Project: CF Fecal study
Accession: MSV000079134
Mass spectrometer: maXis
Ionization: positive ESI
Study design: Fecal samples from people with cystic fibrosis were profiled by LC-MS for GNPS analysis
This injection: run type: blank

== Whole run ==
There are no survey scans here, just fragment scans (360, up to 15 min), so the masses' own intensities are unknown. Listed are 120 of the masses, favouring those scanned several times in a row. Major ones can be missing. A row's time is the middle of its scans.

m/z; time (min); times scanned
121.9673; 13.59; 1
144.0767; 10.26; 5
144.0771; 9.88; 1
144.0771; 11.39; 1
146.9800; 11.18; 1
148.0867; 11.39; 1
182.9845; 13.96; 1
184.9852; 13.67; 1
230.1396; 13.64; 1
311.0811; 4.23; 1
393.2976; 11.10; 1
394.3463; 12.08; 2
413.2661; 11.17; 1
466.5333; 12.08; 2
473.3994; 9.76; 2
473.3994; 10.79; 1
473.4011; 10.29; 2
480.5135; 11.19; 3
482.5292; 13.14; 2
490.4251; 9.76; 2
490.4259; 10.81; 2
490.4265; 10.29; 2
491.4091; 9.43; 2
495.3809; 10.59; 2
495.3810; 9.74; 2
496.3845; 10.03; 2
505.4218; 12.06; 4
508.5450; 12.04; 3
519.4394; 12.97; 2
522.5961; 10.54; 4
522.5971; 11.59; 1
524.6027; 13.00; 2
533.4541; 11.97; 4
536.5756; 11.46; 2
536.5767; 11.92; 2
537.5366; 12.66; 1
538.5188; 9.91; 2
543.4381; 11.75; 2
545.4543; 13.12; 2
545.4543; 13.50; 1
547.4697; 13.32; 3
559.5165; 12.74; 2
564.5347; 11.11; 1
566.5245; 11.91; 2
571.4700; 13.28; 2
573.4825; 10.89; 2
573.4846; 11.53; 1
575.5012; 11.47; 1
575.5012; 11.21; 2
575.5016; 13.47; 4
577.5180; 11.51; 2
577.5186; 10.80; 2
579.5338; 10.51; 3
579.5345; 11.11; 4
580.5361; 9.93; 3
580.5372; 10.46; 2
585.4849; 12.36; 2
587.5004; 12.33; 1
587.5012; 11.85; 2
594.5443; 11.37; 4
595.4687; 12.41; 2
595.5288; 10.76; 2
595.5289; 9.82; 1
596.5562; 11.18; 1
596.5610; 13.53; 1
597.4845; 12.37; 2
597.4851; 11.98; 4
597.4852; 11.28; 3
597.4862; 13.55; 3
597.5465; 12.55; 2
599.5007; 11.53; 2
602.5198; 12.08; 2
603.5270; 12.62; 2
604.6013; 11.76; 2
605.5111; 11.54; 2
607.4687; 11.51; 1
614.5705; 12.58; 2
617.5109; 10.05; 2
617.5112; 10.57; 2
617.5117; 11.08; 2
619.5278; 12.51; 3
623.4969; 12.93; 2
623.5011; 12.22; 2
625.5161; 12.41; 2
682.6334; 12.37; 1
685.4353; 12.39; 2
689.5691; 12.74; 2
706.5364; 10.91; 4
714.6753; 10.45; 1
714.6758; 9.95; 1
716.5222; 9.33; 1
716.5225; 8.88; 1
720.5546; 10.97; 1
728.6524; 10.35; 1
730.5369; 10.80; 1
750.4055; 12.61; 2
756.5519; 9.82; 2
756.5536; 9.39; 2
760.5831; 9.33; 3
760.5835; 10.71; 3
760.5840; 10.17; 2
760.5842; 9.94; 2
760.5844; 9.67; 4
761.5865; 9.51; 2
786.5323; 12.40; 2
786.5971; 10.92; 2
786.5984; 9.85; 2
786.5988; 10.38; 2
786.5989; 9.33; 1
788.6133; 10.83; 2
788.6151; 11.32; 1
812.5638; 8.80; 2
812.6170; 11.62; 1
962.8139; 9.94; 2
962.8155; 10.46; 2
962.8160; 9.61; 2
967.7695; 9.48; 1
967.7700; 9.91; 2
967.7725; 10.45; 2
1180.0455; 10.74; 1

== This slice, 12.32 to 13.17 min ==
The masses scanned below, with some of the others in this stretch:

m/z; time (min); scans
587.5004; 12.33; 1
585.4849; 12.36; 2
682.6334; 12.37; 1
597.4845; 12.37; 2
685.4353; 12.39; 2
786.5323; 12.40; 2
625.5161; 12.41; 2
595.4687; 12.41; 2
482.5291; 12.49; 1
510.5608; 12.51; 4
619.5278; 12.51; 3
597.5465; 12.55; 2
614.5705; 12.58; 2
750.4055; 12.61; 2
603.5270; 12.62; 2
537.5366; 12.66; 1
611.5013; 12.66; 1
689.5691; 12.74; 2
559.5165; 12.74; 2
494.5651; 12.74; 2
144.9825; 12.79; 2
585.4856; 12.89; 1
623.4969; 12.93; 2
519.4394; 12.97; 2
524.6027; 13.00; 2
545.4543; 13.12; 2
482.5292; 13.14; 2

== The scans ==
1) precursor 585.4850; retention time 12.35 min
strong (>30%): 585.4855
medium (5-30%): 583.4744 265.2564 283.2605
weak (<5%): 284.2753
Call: Ion formula C36H66NaO4+; adduct and structure open. This ion alone may not settle the call.

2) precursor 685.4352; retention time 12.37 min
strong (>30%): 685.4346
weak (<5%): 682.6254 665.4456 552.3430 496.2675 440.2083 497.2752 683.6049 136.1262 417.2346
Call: Tentative composition C42H63NaO4P+. This ion alone may not settle the call.

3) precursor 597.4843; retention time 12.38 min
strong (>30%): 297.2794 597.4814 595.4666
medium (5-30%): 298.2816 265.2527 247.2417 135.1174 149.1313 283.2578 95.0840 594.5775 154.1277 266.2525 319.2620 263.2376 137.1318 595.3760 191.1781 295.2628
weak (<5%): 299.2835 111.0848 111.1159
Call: Formula candidates: C34H65N2O6+ 0.16. Fragments with one fitting formula: 137.1318 C10H17+, 135.1174 C10H15+.

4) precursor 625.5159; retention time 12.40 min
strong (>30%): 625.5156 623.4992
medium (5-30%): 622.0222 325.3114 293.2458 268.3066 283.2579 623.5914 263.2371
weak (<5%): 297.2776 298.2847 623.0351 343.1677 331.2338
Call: Tentative composition C39H70NaO4+. This ion alone may not settle the call.

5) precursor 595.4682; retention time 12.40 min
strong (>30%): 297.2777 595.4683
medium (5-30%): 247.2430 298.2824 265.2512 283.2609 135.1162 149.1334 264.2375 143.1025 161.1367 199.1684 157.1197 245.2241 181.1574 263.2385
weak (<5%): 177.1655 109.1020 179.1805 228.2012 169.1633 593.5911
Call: Fragments with one fitting formula: 149.1334 C11H17+, 135.1162 C10H15+.

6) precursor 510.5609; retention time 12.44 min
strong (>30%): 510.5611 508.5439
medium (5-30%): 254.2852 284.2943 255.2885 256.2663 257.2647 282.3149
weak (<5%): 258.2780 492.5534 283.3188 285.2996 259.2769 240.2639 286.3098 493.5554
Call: Ion formula C34H72NO+; adduct and structure open.

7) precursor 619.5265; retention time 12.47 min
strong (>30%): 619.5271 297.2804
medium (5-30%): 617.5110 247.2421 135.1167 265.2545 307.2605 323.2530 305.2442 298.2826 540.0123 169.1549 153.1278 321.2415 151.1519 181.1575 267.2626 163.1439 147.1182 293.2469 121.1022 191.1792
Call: Tentative composition C39H71O5+. A better scan would help confirm this.

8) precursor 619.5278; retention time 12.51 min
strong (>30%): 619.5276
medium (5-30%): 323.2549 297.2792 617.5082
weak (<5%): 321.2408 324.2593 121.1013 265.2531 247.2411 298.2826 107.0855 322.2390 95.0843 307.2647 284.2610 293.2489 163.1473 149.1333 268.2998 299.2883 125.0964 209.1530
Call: C37H72NaO5+; most likely C37H72O5 as [M+Na]+. No structure assigned. (p = 0.85). Likely class: Fatty Acyls. This ion alone may not settle the call.
Fragment ions:
- 107.0855 C8H11+
- 121.1013 C9H13+
- 125.0964 C8H13O+
- 149.1333 C11H17+
- 163.1473 C12H19+
- 209.1530 C13H21O2+
- 247.2411 C18H31+
- 265.2531 C18H33O+
- 293.2489 C19H33O2+
- 297.2792 C19H37O2+
- 307.2647 C20H35O2+
- 323.2549 C18H36NaO3+
- 619.5276 C37H72NaO5+ (precursor)

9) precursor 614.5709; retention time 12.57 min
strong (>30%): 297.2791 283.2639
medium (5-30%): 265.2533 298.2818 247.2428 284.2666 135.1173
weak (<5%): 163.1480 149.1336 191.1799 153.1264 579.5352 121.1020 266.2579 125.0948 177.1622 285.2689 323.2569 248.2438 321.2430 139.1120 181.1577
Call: Elutes with scan 8, and the two masses fit one molecule, C37H72O5, as [M+Na]+ there and [M+NH4]+ here. Tentatively (18-methoxy-18-oxooctadecan-7-yl) 12-hydroxyoctadecanoate, CCCCCCC(O)CCCCCCCCCCC(=O)OC(CCCCCC)CCCCCCCCCCC(=O)OC or a related isomer (C37H72O5, [M+NH4]+). (p = 0.52). Likely class: Fatty Acyls.
Ranked candidates for C37H72O5 [M+NH4]+:
- (18-methoxy-18-oxooctadecan-7-yl) 12-hydroxyoctadecanoate, CCCCCCC(O)CCCCCCCCCCC(=O)OC(CCCCCC)CCCCCCCCCCC(=O)OC (0.18)
- other (0.82)
Fragment ions:
- 135.1173 C10H15+
- 153.1264 C10H17O+
- 163.1480 C12H19+
- 191.1799 C14H23+
- 247.2428 C18H31+
- 265.2533 C18H33O+
- 283.2639 C18H35O2+
- 297.2791 C19H37O2+
- 579.5352 C37H71O4+ (H2O + NH3 lost)

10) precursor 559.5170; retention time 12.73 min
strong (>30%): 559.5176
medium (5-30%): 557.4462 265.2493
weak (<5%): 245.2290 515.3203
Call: Ion formula C34H68N2NaO2+; adduct and structure open. This ion alone may not settle the call.

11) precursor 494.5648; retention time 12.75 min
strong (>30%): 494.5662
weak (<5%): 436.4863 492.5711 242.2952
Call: Tentative composition C34H72N+.

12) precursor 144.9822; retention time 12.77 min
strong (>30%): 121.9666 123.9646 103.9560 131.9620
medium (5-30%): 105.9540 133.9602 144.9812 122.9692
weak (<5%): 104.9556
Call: Reads as inorganic or metal-containing ion. (p = 0.80)

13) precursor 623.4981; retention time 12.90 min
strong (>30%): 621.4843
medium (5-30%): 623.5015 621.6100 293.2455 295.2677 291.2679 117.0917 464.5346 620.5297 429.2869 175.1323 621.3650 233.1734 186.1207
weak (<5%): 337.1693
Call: Formula candidates: C36H67N2O6+ 0.17. Fragments with one fitting formula: 117.0917 C6H13O2+.

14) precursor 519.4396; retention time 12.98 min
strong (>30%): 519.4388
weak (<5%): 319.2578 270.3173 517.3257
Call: Ion formula C31H60NaO4+; adduct and structure open. This ion alone may not settle the call.

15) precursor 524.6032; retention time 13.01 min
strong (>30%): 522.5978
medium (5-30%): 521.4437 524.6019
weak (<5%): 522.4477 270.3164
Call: Reads as inorganic or metal-containing ion. (p = 0.80)

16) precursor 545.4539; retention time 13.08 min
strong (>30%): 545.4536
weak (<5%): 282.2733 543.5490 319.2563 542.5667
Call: Tentative composition C33H62NaO4+. This ion alone may not settle the call.

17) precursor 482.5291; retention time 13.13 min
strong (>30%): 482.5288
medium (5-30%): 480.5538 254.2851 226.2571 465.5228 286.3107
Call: Ion formula C32H68NO+; adduct and structure open. A better scan would help confirm this.

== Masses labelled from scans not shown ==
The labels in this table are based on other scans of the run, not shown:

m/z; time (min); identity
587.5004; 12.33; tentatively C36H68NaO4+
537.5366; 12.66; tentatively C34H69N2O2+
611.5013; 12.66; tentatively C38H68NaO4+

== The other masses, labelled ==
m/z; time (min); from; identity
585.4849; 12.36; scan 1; probably C36H66NaO4+
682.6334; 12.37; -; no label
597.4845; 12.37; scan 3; no label
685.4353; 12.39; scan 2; tentatively C42H63NaO4P+
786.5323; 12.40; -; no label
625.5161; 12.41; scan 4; tentatively C39H70NaO4+
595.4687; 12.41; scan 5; no label
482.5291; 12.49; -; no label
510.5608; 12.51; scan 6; probably C34H72NO+
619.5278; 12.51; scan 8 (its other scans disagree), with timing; probably [M+Na]+ of the molecule that gives 614.5705 (C37H72O5)
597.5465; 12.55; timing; probably [M+H]+ of the molecule that gives 614.5705 (C37H72O5)
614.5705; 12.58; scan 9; tentatively (18-methoxy-18-oxooctadecan-7-yl) 12-hydroxyoctadecanoate or an isomer, C37H72O5 [M+NH4]+
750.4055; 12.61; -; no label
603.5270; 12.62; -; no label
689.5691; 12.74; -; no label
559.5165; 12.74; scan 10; probably C34H68N2NaO2+
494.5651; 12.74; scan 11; tentatively C34H72N+
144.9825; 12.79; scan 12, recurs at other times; probably an inorganic or metal-containing ion (perhaps background, or a peak's tail)
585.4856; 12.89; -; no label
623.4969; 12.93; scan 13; no label
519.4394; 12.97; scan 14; probably C31H60NaO4+
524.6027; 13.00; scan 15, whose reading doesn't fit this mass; no label
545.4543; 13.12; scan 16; tentatively C33H62NaO4+
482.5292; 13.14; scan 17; probably C32H68NO+

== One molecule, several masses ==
- At 12.58 min, 3 masses probably come from one molecule, tentatively (18-methoxy-18-oxooctadecan-7-yl) 12-hydroxyoctadecanoate or an isomer (C37H72O5): 614.5705 [M+NH4]+, 597.5465 [M+H]+ and 619.5278 [M+Na]+.